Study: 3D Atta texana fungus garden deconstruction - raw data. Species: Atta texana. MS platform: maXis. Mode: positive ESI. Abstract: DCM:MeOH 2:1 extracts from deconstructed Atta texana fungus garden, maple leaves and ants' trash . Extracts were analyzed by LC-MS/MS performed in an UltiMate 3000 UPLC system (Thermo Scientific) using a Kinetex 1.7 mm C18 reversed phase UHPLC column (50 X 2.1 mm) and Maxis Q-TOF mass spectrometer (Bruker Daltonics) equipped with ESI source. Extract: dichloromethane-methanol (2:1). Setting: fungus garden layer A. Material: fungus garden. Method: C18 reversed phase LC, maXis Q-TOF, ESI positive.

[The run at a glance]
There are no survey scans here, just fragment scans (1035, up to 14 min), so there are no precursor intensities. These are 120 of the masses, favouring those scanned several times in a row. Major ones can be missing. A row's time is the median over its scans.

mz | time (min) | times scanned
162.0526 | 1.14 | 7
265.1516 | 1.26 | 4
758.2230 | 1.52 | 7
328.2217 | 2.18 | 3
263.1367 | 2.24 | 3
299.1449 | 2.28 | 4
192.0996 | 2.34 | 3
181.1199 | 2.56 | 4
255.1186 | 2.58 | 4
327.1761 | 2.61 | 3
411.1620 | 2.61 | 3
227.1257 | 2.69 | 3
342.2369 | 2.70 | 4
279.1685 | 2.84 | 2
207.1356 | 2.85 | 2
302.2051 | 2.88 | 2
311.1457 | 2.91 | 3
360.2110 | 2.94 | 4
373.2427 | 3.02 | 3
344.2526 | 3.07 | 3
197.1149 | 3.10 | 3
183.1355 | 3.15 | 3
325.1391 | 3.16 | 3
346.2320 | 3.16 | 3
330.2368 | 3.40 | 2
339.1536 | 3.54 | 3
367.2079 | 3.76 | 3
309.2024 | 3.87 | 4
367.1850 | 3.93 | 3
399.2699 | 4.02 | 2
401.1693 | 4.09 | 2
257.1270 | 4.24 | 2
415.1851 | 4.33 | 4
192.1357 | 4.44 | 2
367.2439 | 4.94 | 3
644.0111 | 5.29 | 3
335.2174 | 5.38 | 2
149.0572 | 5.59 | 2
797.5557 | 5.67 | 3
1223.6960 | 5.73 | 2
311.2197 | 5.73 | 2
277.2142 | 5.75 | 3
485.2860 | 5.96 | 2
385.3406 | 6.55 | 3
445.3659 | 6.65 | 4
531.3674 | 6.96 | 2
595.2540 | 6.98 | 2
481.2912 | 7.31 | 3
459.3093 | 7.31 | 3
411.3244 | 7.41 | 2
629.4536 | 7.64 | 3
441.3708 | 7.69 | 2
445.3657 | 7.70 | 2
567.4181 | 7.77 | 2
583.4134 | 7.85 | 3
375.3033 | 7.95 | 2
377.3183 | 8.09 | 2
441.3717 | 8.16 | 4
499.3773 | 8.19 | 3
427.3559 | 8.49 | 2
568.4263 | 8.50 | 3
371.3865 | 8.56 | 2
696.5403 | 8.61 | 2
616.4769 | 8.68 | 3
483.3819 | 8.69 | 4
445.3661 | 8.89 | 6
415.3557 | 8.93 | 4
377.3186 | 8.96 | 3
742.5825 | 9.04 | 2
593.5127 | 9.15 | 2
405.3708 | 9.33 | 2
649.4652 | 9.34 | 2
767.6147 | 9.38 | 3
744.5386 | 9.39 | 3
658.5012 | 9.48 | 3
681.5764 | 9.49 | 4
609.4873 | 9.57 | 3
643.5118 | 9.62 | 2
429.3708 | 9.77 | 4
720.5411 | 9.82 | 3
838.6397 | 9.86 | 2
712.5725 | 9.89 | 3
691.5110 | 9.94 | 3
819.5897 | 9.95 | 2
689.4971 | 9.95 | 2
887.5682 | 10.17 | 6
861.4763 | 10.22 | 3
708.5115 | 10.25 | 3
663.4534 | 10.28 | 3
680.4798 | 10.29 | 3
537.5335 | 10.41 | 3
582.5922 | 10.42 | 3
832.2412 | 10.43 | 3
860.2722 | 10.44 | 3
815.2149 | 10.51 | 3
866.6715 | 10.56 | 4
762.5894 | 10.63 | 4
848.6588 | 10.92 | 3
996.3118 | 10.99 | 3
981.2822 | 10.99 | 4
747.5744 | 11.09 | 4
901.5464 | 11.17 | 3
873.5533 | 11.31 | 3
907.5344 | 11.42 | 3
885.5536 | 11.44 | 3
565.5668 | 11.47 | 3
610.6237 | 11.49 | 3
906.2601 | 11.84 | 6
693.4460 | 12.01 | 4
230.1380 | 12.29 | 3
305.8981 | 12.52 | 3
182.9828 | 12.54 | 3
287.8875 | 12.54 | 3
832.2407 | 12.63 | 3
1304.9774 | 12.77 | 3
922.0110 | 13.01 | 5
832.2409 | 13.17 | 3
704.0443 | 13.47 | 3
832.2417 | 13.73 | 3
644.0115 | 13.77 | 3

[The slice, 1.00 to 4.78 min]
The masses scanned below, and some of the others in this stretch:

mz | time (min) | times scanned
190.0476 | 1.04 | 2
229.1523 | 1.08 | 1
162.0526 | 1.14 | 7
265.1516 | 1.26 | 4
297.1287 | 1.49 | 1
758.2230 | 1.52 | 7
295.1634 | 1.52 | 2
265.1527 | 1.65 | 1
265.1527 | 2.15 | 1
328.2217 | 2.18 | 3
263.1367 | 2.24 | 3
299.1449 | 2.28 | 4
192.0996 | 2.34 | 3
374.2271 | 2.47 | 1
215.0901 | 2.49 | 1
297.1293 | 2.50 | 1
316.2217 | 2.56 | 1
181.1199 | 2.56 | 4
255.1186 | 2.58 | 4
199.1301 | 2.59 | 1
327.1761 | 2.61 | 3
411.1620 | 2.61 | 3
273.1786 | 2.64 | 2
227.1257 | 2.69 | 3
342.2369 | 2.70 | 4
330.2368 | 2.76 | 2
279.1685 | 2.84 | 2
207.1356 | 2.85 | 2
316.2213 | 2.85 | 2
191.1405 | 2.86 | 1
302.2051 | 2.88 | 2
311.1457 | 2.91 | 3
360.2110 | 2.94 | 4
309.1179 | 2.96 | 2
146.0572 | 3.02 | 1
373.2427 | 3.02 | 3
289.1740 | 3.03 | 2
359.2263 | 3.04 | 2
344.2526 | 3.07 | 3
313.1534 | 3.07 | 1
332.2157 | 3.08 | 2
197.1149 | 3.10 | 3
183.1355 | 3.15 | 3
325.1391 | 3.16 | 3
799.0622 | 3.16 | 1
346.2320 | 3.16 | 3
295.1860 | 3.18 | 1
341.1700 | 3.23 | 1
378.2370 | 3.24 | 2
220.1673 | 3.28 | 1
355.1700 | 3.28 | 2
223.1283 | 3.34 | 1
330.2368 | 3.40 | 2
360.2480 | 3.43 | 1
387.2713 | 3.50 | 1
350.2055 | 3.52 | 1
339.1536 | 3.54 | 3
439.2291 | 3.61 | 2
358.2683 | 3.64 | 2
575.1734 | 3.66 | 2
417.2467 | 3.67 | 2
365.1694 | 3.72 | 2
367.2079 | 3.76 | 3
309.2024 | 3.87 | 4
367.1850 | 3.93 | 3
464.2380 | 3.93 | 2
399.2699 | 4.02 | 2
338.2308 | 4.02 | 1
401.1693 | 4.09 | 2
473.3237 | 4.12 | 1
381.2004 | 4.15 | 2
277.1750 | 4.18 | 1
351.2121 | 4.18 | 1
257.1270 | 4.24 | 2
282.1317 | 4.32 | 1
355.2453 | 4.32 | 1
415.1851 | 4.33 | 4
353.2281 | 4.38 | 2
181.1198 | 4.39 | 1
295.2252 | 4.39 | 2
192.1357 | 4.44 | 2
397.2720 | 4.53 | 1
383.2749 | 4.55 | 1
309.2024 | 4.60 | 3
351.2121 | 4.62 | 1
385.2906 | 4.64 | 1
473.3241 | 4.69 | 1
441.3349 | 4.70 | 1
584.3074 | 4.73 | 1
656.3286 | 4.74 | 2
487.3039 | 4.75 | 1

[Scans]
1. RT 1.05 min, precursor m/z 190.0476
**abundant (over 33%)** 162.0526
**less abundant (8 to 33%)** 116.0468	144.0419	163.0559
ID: Mass differences fit CO to 162.0526, CH2O2 to 144.0419, C2H2O3 to 116.0468. Ranked ion formulas (unconfirmed): C8H9NNaO3+ 0.09. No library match.

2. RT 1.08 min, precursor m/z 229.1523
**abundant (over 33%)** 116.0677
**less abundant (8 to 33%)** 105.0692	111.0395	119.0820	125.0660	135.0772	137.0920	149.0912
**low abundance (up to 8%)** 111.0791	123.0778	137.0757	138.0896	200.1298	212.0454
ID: Low-mass fragments fit 149.0912 C5H13N2O3+. No confident formula. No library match.

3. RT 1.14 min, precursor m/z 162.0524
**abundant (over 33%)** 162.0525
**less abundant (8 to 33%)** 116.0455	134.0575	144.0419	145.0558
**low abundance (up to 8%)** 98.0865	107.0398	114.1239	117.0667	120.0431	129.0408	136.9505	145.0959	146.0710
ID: Composition C7H9NNaO2+; not identified further. This scan alone may not settle the call.

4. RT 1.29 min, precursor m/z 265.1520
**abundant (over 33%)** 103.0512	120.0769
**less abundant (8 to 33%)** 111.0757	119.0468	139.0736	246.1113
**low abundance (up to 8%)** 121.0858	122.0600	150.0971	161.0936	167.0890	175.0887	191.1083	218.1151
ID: Low-mass fragments fit 121.0858 C5H13O3+. No confident formula. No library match.

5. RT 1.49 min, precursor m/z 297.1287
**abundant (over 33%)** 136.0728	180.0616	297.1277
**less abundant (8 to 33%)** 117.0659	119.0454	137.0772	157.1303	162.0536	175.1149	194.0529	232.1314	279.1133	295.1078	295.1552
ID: Mass differences fit C6H12O6 to 117.0659. Low-mass fragments fit 117.0659 C4H9N2O2+. No confident formula. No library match.

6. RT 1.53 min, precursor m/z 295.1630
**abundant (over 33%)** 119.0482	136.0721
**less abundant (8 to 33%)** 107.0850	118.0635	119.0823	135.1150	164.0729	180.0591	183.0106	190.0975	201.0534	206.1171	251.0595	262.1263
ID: Ion C15H23N2O4+, likely [M+H]+ of C15H22N2O4; structure open. This scan alone may not settle the call.
Peak formulas, by exact mass:
- 206.1171: C12H16NO2+ (C3H7NO2 lost)
- 119.0823: C4H11N2O2+ (C11H12O2 lost)
- 119.0482: C8H7O+ (C7H16N2O3 lost)
- 107.0850: C8H11+ (C7H12N2O4 lost)

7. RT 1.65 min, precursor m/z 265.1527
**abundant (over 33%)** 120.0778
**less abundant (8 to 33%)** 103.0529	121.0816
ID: Ion C14H21N2O3+, likely [M+H]+ of C14H20N2O3; structure open. This scan alone may not settle the call.
Candidates for C14H20N2O3 [M+H]+, with the chance of each:
- 2-(butylcarbamoylamino)-3-phenylpropanoic acid, CCCCNC(=O)NC(Cc1ccccc1)C(=O)O 15%
- Phenylalanylvaline, CC(C)C(NC(=O)C(N)Cc1ccccc1)C(=O)O 3%
- 2-(butan-2-ylcarbamoylamino)-3-phenylpropanoic acid, CCC(C)NC(=O)NC(Cc1ccccc1)C(=O)O 3%
- something else 79%

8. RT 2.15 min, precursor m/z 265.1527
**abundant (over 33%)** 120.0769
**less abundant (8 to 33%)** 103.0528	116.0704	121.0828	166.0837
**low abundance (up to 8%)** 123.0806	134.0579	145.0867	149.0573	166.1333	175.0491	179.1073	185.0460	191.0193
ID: Composition C14H21N2O3+; not identified further. This scan alone may not settle the call.

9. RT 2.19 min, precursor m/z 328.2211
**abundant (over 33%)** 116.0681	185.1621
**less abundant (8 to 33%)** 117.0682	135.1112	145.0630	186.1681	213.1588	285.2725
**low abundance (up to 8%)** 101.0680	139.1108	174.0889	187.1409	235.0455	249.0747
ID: Tentative composition C16H30N3O4+. This scan alone may not settle the call.

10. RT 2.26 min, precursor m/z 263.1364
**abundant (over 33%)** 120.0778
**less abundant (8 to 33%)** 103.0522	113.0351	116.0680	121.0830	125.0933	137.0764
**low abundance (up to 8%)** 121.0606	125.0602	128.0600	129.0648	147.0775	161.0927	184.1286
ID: Ion C12H20N2NaO3+, likely [M+Na]+ of C12H20N2O3; structure open. This scan alone may not settle the call.
Peak formulas, by exact mass:
- 147.0775: C8H12NaO+ (C4H8N2O2 lost)
- 129.0648: C5H9N2O2+ (C7H11NaO lost)
- 125.0933: C6H14NaO+ (C6H6N2O2 lost)
- 125.0602: C7H9O2+ (C5H11N2NaO lost)
- 121.0606: C3H9N2O3+ (C9H11Na lost)
- 120.0778: C6H11NNa+ (C6H9NO3 lost)

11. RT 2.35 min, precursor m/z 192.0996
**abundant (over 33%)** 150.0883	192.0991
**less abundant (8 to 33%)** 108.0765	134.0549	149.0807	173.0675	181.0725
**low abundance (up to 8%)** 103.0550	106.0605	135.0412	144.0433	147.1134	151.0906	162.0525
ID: Tentative composition C9H15NNaO2+. This scan alone may not settle the call.
Peak formulas, by exact mass:
- 192.0991: C9H15NNaO2+ (precursor)
- 162.0525: C7H9NNaO2+ (C2H6 lost)
- 150.0883: C7H13NNaO+ (C2H2O lost)
- 135.0412: C6H8NaO2+ (C3H7N lost)
- 103.0550: C8H7+

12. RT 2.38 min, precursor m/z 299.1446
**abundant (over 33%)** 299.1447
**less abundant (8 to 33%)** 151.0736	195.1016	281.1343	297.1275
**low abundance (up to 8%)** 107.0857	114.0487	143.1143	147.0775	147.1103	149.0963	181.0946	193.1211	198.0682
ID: Tentative composition C13H24NaO6+. This scan alone may not settle the call.

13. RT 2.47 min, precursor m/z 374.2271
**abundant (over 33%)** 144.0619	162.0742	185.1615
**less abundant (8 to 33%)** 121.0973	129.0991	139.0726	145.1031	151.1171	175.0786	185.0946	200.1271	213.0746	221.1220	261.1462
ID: Tentative composition C17H32N3O6+. This scan alone may not settle the call.

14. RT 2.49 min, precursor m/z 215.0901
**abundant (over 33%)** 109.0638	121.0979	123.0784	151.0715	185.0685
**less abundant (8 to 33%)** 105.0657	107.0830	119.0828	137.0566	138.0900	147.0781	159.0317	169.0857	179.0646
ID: Tentative composition C10H15O5+. This scan alone may not settle the call. Some main peaks are unassigned, so the spectrum may be mixed.

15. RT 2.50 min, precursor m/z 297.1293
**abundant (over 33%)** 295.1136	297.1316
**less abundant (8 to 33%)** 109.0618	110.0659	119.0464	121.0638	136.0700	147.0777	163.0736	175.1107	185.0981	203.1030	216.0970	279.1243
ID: Tentative composition C13H22NaO6+. This scan alone may not settle the call.

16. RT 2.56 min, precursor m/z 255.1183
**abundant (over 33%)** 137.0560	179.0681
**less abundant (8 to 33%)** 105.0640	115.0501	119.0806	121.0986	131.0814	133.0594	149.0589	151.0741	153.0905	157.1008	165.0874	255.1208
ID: Low-mass fragments fit 157.1008 C12H13+, 131.0814 C5H11N2O2+, 119.0806 C4H11N2O2+. No confident formula. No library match.

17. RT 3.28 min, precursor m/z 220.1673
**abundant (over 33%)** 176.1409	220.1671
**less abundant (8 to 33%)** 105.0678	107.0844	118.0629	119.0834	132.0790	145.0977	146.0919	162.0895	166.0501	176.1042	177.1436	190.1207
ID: No confident formula. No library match.

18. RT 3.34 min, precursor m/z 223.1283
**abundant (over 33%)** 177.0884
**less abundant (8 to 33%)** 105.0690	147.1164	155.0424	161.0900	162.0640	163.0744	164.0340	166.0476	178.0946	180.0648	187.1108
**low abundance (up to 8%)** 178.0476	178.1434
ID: No confident formula. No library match.

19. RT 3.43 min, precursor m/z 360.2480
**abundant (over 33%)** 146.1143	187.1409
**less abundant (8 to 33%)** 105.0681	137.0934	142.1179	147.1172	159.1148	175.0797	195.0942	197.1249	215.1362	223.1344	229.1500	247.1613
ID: Composition C17H34N3O5+; not identified further. This scan alone may not settle the call.

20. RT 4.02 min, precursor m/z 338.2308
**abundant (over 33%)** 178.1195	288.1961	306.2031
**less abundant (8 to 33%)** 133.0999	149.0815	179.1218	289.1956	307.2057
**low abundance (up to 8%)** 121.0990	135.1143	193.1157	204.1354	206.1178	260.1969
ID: No confident formula. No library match.

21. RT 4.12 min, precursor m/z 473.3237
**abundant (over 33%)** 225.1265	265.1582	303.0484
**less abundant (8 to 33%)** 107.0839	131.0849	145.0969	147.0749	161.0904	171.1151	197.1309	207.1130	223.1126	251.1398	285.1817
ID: Tentative composition C29H45O5+. This scan alone may not settle the call. Some main peaks are unassigned, so the spectrum may be mixed.

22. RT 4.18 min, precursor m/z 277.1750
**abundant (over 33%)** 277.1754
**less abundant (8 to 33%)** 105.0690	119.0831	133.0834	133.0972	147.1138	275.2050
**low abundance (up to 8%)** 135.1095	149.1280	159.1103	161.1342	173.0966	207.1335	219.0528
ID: Low-mass fragments fit 149.1280 C6H17N2O2+, 133.0972 C5H13N2O2+. No confident formula. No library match.

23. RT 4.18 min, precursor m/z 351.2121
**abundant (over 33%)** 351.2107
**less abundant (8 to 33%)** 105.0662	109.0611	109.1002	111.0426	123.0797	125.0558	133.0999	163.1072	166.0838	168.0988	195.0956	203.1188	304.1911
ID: Low-mass fragments fit 163.1072 C6H15N2O3+. No confident formula. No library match.

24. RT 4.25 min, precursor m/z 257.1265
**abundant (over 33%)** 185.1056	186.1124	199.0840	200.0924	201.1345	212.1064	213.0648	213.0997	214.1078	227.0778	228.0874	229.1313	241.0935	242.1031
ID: Mass differences fit CO to 229.1313. No confident formula. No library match.

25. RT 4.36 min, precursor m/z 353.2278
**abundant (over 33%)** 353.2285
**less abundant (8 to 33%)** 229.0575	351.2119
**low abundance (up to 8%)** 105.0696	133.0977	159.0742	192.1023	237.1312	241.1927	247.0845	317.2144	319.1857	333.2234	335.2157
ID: Tentative composition C18H34NaO5+. This scan alone may not settle the call.

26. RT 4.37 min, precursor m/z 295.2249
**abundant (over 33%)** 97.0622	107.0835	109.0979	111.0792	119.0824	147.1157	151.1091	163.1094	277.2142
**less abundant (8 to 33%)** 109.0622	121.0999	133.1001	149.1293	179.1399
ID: Composition C18H31O3+; not identified further. This scan alone may not settle the call. Some main peaks are unassigned, so the spectrum may be mixed.

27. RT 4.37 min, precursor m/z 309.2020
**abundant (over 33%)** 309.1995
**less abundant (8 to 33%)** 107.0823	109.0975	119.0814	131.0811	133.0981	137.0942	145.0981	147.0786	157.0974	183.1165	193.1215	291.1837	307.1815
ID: Low-mass fragments fit 131.0811 C5H11N2O2+, 119.0814 C4H11N2O2+. No confident formula. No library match.

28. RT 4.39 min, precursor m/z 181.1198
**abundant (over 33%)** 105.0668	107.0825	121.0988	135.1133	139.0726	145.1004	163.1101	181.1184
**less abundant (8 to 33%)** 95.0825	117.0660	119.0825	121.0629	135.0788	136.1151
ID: Mass differences fit H2O to 163.1101, C3H6 to 139.0726, CH2O2 to 135.1133, C2H4O2 to 121.0988. No confident formula. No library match.

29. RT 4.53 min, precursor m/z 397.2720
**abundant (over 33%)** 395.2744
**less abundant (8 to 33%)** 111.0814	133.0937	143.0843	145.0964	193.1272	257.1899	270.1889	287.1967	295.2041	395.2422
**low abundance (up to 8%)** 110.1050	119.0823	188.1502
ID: Low-mass fragments fit 145.0964 C6H13N2O2+. No confident formula. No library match.

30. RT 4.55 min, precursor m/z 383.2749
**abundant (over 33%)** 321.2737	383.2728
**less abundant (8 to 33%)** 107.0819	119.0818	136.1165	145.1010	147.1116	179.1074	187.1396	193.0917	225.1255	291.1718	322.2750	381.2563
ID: Low-mass fragments fit 145.1010 C11H13+. No confident formula. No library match.

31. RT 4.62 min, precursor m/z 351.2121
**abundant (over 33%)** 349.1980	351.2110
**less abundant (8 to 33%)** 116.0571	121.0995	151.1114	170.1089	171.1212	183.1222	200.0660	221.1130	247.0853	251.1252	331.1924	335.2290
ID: No confident formula. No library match.

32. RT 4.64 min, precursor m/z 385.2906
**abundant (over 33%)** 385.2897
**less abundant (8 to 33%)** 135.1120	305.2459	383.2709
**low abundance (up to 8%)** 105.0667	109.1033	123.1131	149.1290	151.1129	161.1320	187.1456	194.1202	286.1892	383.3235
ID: Low-mass fragments fit 161.1320 C12H17+, 135.1120 C5H15N2O2+. No confident formula. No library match.

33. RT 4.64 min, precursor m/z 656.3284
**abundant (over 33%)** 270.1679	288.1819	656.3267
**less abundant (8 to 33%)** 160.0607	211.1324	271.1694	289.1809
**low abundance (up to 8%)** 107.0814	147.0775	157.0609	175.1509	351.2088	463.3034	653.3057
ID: Low-mass fragments fit 157.0609 C6H9N2O3+, 107.0814 C3H11N2O2+. No confident formula. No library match.

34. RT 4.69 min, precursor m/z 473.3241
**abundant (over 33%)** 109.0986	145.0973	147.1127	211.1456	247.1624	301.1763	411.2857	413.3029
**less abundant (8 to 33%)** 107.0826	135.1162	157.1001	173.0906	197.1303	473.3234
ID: Composition C29H45O5+; not identified further. This scan alone may not settle the call. Some main peaks are unassigned, so the spectrum may be mixed.

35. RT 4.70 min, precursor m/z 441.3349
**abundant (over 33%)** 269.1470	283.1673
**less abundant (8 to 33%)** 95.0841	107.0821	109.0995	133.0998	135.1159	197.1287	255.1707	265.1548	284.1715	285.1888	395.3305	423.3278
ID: Composition C29H45O3+; not identified further. This scan alone may not settle the call. Some main peaks are unassigned, so the spectrum may be mixed.

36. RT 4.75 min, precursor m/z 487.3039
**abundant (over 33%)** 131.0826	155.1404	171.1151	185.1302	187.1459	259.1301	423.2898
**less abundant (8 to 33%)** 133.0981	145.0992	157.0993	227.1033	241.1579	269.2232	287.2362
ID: Tentative composition C29H43O6+. This scan alone may not settle the call. Some main peaks are unassigned, so the spectrum may be mixed.

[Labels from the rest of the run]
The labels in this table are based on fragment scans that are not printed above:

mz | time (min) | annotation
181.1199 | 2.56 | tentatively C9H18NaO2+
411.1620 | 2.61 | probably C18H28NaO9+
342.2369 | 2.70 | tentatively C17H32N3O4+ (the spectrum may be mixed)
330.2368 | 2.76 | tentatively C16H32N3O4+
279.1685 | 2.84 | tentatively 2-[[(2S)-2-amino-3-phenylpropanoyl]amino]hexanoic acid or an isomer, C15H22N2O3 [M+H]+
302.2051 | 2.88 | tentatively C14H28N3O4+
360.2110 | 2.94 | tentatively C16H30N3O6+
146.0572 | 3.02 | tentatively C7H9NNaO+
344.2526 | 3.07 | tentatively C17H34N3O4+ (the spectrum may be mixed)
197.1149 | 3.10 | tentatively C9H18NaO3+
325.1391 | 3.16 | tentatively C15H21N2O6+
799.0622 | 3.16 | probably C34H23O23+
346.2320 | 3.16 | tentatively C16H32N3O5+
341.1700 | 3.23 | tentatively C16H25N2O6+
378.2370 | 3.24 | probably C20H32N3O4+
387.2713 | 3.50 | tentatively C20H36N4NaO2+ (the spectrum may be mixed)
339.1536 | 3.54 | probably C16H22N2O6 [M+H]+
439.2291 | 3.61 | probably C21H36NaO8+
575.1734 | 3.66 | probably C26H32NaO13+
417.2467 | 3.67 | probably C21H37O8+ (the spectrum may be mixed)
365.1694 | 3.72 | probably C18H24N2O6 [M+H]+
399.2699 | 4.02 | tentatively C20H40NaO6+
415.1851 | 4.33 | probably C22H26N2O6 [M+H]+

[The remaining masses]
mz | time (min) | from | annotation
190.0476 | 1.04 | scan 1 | unknown
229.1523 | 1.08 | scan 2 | unknown
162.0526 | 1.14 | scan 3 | probably C7H9NNaO2+
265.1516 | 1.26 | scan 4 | unknown
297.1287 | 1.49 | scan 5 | unknown
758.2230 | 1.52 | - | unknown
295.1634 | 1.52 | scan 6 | probably C15H22N2O4 [M+H]+
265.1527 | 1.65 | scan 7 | probably C14H20N2O3 [M+H]+
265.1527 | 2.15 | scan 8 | probably C14H21N2O3+
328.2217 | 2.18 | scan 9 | tentatively C16H30N3O4+
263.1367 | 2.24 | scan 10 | probably C12H20N2O3 [M+Na]+
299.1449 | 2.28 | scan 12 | tentatively C13H24NaO6+
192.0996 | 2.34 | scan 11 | tentatively C9H15NNaO2+
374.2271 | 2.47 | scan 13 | tentatively C17H32N3O6+
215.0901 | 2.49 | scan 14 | tentatively C10H15O5+ (the spectrum may be mixed)
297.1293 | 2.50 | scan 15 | tentatively C13H22NaO6+
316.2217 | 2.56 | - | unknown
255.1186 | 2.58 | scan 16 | unknown
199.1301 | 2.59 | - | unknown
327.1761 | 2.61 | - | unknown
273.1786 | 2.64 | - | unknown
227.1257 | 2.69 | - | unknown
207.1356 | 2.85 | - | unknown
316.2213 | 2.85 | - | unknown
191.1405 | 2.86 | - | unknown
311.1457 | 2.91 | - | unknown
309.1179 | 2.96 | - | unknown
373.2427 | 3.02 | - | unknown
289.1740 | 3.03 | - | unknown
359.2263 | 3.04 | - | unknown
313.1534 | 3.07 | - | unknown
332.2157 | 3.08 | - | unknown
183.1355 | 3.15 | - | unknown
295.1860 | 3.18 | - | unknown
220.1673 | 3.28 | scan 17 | unknown
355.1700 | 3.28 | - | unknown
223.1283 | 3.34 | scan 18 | unknown
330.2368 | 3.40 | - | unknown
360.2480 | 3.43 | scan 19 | probably C17H34N3O5+
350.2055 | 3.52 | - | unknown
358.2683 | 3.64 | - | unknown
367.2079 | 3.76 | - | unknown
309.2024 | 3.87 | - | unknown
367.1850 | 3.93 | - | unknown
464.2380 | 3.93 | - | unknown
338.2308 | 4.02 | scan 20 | unknown
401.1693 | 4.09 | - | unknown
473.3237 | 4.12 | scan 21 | tentatively C29H45O5+ (the spectrum may be mixed)
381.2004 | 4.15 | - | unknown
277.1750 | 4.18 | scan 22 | unknown
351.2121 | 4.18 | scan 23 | unknown
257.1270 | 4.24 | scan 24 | unknown
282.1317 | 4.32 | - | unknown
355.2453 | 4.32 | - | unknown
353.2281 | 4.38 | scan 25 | tentatively C18H34NaO5+
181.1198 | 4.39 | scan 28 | unknown
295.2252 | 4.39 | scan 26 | probably C18H31O3+ (the spectrum may be mixed)
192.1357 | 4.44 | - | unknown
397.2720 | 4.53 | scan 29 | unknown
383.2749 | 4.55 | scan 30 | unknown
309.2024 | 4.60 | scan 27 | unknown
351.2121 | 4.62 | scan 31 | unknown
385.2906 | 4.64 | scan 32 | unknown
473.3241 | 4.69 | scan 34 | probably C29H45O5+ (the spectrum may be mixed)
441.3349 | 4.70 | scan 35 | probably C29H45O3+ (the spectrum may be mixed)
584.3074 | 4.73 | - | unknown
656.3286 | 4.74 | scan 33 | unknown
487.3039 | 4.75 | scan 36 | tentatively C29H43O6+ (the spectrum may be mixed)